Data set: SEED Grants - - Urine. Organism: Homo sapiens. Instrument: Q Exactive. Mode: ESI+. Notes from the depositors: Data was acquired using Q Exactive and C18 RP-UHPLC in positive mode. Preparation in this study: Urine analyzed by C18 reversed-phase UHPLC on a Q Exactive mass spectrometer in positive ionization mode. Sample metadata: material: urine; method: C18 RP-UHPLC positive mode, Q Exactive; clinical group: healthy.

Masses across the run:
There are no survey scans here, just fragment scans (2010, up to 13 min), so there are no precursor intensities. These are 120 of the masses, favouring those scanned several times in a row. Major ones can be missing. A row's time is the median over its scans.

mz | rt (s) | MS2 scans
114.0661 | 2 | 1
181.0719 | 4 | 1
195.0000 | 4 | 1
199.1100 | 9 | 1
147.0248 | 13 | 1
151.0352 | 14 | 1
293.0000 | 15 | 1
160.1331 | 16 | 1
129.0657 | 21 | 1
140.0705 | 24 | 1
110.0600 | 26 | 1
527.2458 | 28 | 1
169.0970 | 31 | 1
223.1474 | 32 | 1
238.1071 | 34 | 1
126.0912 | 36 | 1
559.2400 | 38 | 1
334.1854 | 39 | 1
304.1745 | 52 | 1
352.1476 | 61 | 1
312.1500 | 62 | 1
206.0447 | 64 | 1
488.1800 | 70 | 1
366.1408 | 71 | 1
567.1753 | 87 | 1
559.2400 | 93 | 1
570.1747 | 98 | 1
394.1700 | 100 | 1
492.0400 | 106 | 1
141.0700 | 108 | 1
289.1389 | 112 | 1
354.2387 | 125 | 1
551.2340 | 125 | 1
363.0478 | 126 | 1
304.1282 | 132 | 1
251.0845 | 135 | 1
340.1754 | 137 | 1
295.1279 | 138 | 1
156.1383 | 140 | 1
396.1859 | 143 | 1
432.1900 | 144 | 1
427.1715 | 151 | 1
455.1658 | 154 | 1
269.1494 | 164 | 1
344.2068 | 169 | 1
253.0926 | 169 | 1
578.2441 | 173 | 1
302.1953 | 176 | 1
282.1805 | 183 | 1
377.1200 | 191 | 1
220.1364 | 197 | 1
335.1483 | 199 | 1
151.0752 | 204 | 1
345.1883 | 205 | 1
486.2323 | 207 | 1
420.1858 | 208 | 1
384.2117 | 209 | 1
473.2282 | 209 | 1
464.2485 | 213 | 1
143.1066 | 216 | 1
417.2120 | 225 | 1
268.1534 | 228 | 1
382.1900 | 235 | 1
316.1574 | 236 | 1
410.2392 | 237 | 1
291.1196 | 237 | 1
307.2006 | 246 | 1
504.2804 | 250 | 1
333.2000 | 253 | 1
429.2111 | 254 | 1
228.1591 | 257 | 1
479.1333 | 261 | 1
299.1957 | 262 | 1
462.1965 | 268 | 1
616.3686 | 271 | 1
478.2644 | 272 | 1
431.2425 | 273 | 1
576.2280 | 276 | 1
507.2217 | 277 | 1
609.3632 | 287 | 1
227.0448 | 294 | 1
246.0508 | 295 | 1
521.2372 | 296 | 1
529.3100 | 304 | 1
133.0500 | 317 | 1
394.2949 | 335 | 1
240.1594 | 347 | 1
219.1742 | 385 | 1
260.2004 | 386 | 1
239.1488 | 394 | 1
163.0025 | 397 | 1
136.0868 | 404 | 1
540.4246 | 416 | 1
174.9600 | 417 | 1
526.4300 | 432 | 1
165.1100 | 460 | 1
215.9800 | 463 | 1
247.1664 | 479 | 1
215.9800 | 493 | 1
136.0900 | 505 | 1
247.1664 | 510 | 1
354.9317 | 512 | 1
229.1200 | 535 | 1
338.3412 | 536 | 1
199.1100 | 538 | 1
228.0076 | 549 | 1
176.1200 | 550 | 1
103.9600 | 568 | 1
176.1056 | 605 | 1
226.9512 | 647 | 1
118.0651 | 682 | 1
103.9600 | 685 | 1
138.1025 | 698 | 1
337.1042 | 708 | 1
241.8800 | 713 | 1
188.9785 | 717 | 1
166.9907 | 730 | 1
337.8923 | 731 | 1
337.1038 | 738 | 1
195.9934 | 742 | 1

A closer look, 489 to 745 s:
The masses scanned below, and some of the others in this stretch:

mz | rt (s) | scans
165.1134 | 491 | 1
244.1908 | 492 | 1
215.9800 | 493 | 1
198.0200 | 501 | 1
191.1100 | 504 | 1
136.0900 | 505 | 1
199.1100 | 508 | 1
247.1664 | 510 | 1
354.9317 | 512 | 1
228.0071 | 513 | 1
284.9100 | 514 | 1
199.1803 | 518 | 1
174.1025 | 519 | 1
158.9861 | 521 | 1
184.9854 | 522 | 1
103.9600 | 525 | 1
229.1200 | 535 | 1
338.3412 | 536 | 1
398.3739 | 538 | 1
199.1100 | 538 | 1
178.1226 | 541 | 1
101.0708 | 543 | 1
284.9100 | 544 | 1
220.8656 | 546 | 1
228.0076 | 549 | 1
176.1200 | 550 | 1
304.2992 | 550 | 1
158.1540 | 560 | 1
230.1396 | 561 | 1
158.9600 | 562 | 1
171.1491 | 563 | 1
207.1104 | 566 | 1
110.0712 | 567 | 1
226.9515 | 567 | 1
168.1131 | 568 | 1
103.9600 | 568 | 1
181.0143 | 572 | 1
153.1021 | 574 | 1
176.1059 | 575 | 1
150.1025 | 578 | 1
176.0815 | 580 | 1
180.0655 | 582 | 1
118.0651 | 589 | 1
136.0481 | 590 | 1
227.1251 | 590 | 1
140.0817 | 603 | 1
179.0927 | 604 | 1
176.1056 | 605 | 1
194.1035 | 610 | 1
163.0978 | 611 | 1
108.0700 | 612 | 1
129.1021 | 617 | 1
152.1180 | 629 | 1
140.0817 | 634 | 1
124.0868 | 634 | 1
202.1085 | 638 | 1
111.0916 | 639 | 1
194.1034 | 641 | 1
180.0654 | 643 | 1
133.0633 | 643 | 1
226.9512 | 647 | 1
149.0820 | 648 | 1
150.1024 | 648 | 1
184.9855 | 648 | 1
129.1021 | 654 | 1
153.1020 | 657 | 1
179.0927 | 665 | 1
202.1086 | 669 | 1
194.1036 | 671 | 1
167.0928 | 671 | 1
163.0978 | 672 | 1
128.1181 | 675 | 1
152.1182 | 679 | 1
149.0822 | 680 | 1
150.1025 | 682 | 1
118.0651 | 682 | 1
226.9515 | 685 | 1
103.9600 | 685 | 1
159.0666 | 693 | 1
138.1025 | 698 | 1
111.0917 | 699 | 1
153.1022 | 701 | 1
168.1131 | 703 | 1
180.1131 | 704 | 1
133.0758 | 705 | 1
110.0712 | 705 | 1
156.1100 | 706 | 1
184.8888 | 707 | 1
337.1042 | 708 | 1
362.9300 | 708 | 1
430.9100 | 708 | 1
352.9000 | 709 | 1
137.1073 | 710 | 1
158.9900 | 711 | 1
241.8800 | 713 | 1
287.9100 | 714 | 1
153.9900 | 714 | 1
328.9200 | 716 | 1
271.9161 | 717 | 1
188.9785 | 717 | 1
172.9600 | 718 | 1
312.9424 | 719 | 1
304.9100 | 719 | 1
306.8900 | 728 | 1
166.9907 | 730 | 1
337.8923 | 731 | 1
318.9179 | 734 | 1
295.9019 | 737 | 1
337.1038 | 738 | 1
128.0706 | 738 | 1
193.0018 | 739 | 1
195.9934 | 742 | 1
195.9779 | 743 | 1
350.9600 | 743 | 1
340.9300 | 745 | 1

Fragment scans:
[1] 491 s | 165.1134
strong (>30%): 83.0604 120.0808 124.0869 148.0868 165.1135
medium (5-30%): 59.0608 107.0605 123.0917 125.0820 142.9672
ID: Ion formula C8H13N4+; adduct and structure open.
Fragment ions:
- 59.0608: C2H7N2+
- 83.0604: C4H7N2+
- 107.0605: C6H7N2+
- 123.0917: C7H11N2+
- 124.0869: C6H10N3+
- 125.0820: C5H9N4+
- 148.0868: C8H10N3+
- 165.1135: C8H13N4+ (precursor)

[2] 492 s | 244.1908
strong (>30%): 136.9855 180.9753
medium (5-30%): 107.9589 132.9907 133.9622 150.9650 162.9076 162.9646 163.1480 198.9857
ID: Best ion formula, uncertain: C13H26NO3+. Some main peaks are unassigned, so the spectrum may be mixed.

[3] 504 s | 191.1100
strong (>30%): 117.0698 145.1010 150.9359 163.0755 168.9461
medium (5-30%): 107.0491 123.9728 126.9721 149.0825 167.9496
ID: No confident formula. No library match.

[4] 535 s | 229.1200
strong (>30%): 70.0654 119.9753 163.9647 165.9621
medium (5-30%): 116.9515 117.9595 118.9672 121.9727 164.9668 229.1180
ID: By mass alone: 70.0654 C4H8N+. Possible markers: 70.0654 (proline immonium). No confident formula. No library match.

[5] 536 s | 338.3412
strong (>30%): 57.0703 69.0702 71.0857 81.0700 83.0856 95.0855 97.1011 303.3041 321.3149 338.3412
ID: Ion formula C22H44NO+; adduct and structure open. Likely class: Fatty Acyls.
Fragment ions:
- 57.0703: C4H9+
- 69.0702: C5H9+
- 71.0857: C5H11+
- 81.0700: C6H9+
- 83.0856: C6H11+
- 95.0855: C7H11+
- 97.1011: C7H13+
- 303.3041: C22H39+
- 321.3149: C22H41O+
- 338.3412: C22H44NO+ (precursor)

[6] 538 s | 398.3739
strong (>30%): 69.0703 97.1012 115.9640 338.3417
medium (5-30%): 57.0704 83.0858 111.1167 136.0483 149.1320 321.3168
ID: By mass alone: 149.1320 C11H17+, 111.1167 C8H15+, 97.1012 C7H13+, 83.0858 C6H11+, 69.0703 C5H9+, 57.0704 C4H9+. No confident formula. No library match.

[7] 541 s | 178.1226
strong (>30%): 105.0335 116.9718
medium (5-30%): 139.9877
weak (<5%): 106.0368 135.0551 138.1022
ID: Ion formula C11H16NO+; adduct and structure open.
Fragment ions:
- 105.0335: C7H5O+

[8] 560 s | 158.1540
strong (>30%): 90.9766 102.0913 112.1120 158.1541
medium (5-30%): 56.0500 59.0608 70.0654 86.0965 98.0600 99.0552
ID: C9H20NO+; most likely C9H19NO as [M+H]+. No structure assigned.
Fragment ions:
- 56.0500: C3H6N+
- 70.0654: C4H8N+
- 86.0965: C5H12N+
- 102.0913: C5H12NO+
- 112.1120: C7H14N+
- 158.1541: C9H20NO+ (precursor)

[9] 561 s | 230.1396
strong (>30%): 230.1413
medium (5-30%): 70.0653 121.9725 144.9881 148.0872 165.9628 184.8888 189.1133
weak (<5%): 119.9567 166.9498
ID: Best ion formula, uncertain: C12H16N5+. Another ion of the same compound would help confirm this.

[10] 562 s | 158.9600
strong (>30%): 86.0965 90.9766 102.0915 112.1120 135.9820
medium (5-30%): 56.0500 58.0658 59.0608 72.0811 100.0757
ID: Reads as inorganic or metal-containing ion. This scan alone may not settle the call.

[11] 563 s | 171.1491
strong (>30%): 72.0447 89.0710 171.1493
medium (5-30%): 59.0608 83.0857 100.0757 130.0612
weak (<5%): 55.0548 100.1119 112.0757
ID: [M+H]+ of C9H18N2O; a weak lead is 3-Cyclohexyl-1,1-dimethylurea, CN(C)C(=O)NC1CCCCC1 or something close to it.
Chance of each structure for C9H18N2O [M+H]+:
- 3-Cyclohexyl-1,1-dimethylurea, CN(C)C(=O)NC1CCCCC1, p=44%
- something else, p=56%
Fragment ions:
- 55.0548: C4H7+
- 59.0608: C2H7N2+
- 72.0447: C3H6NO+
- 83.0857: C6H11+
- 89.0710: C3H9N2O+
- 100.0757: C5H10NO+
- 100.1119: C6H14N+
- 112.0757: C6H10NO+
- 171.1493: C9H19N2O+ (precursor)

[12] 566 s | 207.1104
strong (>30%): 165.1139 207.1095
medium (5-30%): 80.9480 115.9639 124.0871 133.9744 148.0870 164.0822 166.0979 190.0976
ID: No confident formula. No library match.

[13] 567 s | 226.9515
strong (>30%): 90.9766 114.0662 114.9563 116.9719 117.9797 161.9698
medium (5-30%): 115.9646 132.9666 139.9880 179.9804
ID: Reads as salt cluster ion.

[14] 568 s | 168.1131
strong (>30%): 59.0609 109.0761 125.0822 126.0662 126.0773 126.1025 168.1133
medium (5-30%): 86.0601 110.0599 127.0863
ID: Ion formula C8H14N3O+; adduct and structure open.
Fragment ions:
- 59.0609: C2H7N2+
- 86.0601: C4H8NO+
- 109.0761: C6H9N2+
- 110.0599: C6H8NO+
- 126.0662: C5H8N3O+
- 126.1025: C6H12N3+
- 127.0863: C6H11N2O+
- 168.1133: C8H14N3O+ (precursor)

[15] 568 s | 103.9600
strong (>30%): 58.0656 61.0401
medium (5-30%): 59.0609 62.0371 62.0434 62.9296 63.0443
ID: No confident formula. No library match.

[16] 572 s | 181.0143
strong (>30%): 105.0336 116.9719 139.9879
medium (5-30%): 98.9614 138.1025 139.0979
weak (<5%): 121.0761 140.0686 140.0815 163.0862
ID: Reads as inorganic or metal-containing ion.

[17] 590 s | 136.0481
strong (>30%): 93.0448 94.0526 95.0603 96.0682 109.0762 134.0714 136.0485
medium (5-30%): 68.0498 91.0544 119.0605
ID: By mass alone: 68.0498 C4H6N+. No confident formula. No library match.

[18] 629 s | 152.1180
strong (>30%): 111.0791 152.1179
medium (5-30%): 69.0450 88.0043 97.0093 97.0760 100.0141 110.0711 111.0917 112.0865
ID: Ion formula C8H14N3+; adduct and structure open.
Fragment ions:
- 69.0450: C3H5N2+
- 97.0760: C5H9N2+
- 110.0711: C5H8N3+
- 111.0917: C6H11N2+
- 112.0865: C5H10N3+
- 152.1179: C8H14N3+ (precursor)

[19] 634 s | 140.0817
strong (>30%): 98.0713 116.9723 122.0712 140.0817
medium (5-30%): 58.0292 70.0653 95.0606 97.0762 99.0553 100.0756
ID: C6H10N3O+; most likely C6H9N3O as [M+H]+. No structure assigned. Likely class: Organonitrogen compounds.
Fragment ions:
- 58.0292: C2H4NO+
- 70.0653: C4H8N+
- 95.0606: C5H7N2+
- 97.0762: C5H9N2+
- 98.0713: C4H8N3+
- 99.0553: C4H7N2O+
- 100.0756: C5H10NO+
- 122.0712: C6H8N3+
- 140.0817: C6H10N3O+ (precursor)

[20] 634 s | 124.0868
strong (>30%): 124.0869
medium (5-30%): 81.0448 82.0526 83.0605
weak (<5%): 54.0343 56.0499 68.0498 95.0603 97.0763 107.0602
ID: Ion formula C6H10N3+; adduct and structure open.
Fragment ions:
- 54.0343: C3H4N+
- 56.0499: C3H6N+
- 68.0498: C4H6N+
- 81.0448: C4H5N2+
- 83.0605: C4H7N2+
- 107.0602: C6H7N2+
- 124.0869: C6H10N3+ (precursor)

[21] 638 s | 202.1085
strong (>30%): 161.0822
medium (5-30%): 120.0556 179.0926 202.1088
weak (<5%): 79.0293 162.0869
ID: Ion formula C10H12N5+; adduct and structure open.
Fragment ions:
- 120.0556: C6H6N3+
- 161.0822: C8H9N4+
- 202.1088: C10H12N5+ (precursor)

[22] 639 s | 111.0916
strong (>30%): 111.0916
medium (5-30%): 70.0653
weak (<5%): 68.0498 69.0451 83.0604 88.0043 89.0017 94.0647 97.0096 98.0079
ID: Ion formula C6H11N2+; adduct and structure open.
Fragment ions:
- 68.0498: C4H6N+
- 69.0451: C3H5N2+
- 70.0653: C4H8N+
- 83.0604: C4H7N2+
- 94.0647: C6H8N+
- 111.0916: C6H11N2+ (precursor)

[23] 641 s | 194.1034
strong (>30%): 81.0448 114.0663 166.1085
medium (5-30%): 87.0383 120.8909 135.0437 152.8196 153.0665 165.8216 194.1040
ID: Ion formula C8H12N5O+; adduct and structure open.
Fragment ions:
- 81.0448: C4H5N2+
- 114.0663: C4H8N3O+
- 166.1085: C7H12N5+
- 194.1040: C8H12N5O+ (precursor)

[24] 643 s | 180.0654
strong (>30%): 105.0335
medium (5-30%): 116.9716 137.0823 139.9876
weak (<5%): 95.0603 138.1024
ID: Ion formula C9H10NO3+; adduct and structure open. Likely class: Benzene and substituted derivatives.
Fragment ions:
- 105.0335: C7H5O+

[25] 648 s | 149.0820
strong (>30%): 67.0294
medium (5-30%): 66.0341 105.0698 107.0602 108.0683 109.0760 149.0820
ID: Ion formula C7H9N4+; adduct and structure open.
Fragment ions:
- 66.0341: C4H4N+
- 67.0294: C3H3N2+
- 107.0602: C6H7N2+
- 108.0683: C6H8N2+•
- 109.0760: C6H9N2+
- 149.0820: C7H9N4+ (precursor)

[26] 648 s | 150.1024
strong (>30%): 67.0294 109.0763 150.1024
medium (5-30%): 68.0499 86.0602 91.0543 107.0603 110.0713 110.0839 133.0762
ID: Ion formula C8H12N3+; adduct and structure open.
Fragment ions:
- 67.0294: C3H3N2+
- 68.0499: C4H6N+
- 91.0543: C7H7+
- 107.0603: C6H7N2+
- 109.0763: C6H9N2+
- 110.0713: C5H8N3+
- 133.0762: C8H9N2+
- 150.1024: C8H12N3+ (precursor)

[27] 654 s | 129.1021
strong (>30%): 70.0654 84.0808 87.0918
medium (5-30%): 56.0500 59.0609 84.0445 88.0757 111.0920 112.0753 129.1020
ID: C6H13N2O+; most likely C6H12N2O as [M+H]+. No structure assigned.
Fragment ions:
- 56.0500: C3H6N+
- 59.0609: C2H7N2+
- 70.0654: C4H8N+
- 84.0445: C4H6NO+
- 84.0808: C5H10N+
- 87.0918: C4H11N2+
- 88.0757: C4H10NO+
- 111.0920: C6H11N2+
- 112.0753: C6H10NO+
- 129.1020: C6H13N2O+ (precursor)

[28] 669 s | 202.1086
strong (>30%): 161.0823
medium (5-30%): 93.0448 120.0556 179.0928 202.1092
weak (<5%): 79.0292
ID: Ion formula C10H12N5+; adduct and structure open.
Fragment ions:
- 79.0292: C4H3N2+
- 93.0448: C5H5N2+
- 120.0556: C6H6N3+
- 161.0823: C8H9N4+
- 202.1092: C10H12N5+ (precursor)

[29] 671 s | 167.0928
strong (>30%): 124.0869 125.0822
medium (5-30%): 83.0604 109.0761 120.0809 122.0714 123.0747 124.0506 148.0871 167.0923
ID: C7H11N4O+; most likely C7H10N4O as [M+H]+. No structure assigned.
Chance of each structure for C7H10N4O [M+H]+:
- N-(2-amino-6-methylpyrimidin-4-yl)acetamide, CC(=O)Nc1cc(C)nc(N)n1, p=29%
- CC(=O)Nc1nc(C)nc(C)n1 (in silico), p=5%
- something else, p=66%
Fragment ions:
- 83.0604: C4H7N2+
- 109.0761: C6H9N2+
- 122.0714: C6H8N3+
- 124.0506: C5H6N3O+
- 124.0869: C6H10N3+
- 125.0822: C5H9N4+
- 167.0923: C7H11N4O+ (precursor)

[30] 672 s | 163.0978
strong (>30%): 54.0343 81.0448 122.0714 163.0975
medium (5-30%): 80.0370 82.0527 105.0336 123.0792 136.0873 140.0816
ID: Ion formula C8H11N4+; adduct and structure open.
Fragment ions:
- 54.0343: C3H4N+
- 80.0370: C4H4N2+•
- 81.0448: C4H5N2+
- 122.0714: C6H8N3+
- 123.0792: C6H9N3+•
- 136.0873: C7H10N3+
- 163.0975: C8H11N4+ (precursor)

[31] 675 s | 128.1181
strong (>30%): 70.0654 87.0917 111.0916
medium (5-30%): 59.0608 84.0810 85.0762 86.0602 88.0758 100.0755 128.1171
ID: Ion formula C6H14N3+; adduct and structure open.
Fragment ions:
- 59.0608: C2H7N2+
- 70.0654: C4H8N+
- 84.0810: C5H10N+
- 85.0762: C4H9N2+
- 87.0917: C4H11N2+
- 111.0916: C6H11N2+
- 128.1171: C6H14N3+ (precursor)

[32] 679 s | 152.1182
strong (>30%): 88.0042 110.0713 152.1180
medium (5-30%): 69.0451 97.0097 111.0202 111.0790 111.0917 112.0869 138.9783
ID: Ion formula C8H14N3+; adduct and structure open.
Fragment ions:
- 69.0451: C3H5N2+
- 110.0713: C5H8N3+
- 111.0917: C6H11N2+
- 112.0869: C5H10N3+
- 152.1180: C8H14N3+ (precursor)

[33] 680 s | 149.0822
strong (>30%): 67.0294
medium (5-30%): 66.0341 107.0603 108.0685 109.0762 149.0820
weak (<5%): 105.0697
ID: Ion formula C7H9N4+; adduct and structure open.
Fragment ions:
- 66.0341: C4H4N+
- 67.0294: C3H3N2+
- 107.0603: C6H7N2+
- 108.0685: C6H8N2+•
- 109.0762: C6H9N2+
- 149.0820: C7H9N4+ (precursor)

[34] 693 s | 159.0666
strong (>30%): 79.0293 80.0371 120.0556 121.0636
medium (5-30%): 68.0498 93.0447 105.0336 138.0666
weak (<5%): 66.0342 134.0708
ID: Best ion formula, uncertain: C8H7N4+.
Fragment ions:
- 66.0342: C4H4N+
- 79.0293: C4H3N2+
- 80.0371: C4H4N2+•
- 93.0447: C5H5N2+
- 120.0556: C6H6N3+

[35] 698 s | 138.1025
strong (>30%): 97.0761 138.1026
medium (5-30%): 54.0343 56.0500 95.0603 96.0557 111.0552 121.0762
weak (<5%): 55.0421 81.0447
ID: Ion formula C7H12N3+; adduct and structure open.
Fragment ions:
- 54.0343: C3H4N+
- 56.0500: C3H6N+
- 81.0447: C4H5N2+
- 95.0603: C5H7N2+
- 96.0557: C4H6N3+
- 97.0761: C5H9N2+
- 121.0762: C7H9N2+
- 138.1026: C7H12N3+ (precursor)

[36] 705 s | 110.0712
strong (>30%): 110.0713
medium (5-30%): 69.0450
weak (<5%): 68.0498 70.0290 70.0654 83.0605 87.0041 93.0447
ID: Ion formula C5H8N3+; adduct and structure open.
Fragment ions:
- 68.0498: C4H6N+
- 69.0450: C3H5N2+
- 70.0654: C4H8N+
- 83.0605: C4H7N2+
- 93.0447: C5H5N2+
- 110.0713: C5H8N3+ (precursor)

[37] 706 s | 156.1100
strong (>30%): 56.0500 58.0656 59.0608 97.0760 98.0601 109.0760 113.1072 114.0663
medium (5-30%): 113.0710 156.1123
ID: C7H14N3O+; most likely C7H13N3O as [M+H]+. No structure assigned.
Fragment ions:
- 56.0500: C3H6N+
- 58.0656: C3H8N+
- 59.0608: C2H7N2+
- 97.0760: C5H9N2+
- 98.0601: C5H8NO+
- 109.0760: C6H9N2+
- 113.0710: C5H9N2O+
- 113.1072: C6H13N2+
- 114.0663: C4H8N3O+
- 156.1123: C7H14N3O+ (precursor)

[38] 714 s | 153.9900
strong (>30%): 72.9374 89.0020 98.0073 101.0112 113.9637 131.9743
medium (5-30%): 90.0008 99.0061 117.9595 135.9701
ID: Reads as inorganic or metal-containing ion.

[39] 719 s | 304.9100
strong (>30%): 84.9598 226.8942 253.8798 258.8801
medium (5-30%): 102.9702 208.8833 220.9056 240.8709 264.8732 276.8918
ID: Reads as inorganic or metal-containing ion.

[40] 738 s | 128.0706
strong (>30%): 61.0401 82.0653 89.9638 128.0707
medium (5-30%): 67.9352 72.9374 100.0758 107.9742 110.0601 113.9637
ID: Ion formula C6H10NO2+; adduct and structure open. This scan alone may not settle the call. Some main peaks are unassigned, so the spectrum may be mixed.

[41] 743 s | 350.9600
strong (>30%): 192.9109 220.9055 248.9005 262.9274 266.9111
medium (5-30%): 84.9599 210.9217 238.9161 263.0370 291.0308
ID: Reads as inorganic or metal-containing ion.

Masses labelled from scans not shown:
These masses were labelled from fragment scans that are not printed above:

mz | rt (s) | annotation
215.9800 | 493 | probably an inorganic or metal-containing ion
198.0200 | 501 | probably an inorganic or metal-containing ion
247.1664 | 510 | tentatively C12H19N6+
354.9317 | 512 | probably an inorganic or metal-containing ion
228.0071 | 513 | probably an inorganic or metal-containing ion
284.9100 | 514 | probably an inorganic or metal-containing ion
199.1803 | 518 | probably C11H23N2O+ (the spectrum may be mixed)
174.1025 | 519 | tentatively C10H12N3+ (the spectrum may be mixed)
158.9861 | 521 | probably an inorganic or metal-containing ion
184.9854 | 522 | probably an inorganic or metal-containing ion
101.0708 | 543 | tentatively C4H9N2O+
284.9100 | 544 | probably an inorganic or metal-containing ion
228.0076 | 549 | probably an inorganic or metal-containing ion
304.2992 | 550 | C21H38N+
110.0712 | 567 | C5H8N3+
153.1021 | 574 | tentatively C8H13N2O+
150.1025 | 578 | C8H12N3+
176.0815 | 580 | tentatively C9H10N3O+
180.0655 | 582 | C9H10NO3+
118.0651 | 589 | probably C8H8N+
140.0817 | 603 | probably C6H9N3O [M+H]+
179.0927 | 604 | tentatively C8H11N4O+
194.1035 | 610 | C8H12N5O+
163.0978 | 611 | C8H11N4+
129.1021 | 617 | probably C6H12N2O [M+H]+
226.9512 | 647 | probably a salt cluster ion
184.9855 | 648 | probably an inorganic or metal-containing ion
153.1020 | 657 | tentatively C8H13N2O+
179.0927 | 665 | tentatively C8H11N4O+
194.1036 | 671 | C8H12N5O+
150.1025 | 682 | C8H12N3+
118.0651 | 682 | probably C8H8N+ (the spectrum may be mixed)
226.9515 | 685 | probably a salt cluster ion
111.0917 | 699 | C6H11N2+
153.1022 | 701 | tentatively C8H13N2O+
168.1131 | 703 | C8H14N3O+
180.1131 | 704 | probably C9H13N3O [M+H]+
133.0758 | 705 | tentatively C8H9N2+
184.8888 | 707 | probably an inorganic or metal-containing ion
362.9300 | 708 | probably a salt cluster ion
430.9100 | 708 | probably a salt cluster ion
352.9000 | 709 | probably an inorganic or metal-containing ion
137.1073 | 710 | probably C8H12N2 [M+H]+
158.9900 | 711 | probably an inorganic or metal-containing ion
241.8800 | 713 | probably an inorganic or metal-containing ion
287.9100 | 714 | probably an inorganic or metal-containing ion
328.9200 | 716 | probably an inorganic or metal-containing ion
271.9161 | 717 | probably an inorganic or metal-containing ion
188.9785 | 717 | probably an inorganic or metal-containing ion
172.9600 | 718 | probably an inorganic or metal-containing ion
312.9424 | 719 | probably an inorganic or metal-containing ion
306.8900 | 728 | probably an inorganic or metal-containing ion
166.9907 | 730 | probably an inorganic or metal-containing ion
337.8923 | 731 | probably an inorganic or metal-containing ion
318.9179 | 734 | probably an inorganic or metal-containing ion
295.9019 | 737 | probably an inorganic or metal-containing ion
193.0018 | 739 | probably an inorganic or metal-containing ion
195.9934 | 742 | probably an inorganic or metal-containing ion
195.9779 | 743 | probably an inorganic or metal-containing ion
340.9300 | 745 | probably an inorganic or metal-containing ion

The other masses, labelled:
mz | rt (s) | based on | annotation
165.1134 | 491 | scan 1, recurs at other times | C8H13N4+ (perhaps background, or a peak's tail)
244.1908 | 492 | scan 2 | tentatively C13H26NO3+ (the spectrum may be mixed)
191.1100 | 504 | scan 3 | no label
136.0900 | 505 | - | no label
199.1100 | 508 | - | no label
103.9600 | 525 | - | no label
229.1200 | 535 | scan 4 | no label
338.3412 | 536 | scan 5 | C22H44NO+
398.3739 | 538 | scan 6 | no label
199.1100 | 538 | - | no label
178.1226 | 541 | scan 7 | C11H16NO+
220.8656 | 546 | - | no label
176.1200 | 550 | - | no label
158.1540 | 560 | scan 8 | probably C9H19NO [M+H]+
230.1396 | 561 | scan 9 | tentatively C12H16N5+
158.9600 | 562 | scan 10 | probably an inorganic or metal-containing ion
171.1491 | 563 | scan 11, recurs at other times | tentatively 3-Cyclohexyl-1,1-dimethylurea or an isomer, C9H18N2O [M+H]+ (perhaps background, or a peak's tail)
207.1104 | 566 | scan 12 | no label
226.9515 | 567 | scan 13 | probably a salt cluster ion
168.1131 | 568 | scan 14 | C8H14N3O+
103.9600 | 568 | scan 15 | no label
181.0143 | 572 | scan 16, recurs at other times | probably an inorganic or metal-containing ion (perhaps background, or a peak's tail)
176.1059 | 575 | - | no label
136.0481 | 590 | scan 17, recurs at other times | no label (perhaps background, or a peak's tail)
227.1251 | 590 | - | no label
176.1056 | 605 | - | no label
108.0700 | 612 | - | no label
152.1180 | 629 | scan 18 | C8H14N3+
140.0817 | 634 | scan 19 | probably C6H9N3O [M+H]+
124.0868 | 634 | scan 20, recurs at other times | C6H10N3+ (perhaps background, or a peak's tail)
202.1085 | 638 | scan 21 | C10H12N5+
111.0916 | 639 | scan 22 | C6H11N2+
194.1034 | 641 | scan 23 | C8H12N5O+
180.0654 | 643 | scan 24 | C9H10NO3+
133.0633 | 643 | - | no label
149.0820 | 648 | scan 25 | C7H9N4+
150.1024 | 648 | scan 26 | C8H12N3+
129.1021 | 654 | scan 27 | probably C6H12N2O [M+H]+
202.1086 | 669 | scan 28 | C10H12N5+
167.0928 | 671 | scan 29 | probably C7H10N4O [M+H]+
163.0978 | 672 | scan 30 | C8H11N4+
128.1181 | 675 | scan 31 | C6H14N3+
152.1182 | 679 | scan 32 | C8H14N3+
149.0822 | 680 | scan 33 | C7H9N4+
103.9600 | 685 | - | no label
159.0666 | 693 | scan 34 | tentatively C8H7N4+
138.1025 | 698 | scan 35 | C7H12N3+
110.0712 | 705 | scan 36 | C5H8N3+
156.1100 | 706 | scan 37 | probably C7H13N3O [M+H]+
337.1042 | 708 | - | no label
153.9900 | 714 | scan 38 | probably an inorganic or metal-containing ion
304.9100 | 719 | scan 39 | probably an inorganic or metal-containing ion
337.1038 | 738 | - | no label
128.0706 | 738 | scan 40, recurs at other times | probably C6H10NO2+ (the spectrum may be mixed) (perhaps background, or a peak's tail)
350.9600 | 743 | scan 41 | probably an inorganic or metal-containing ion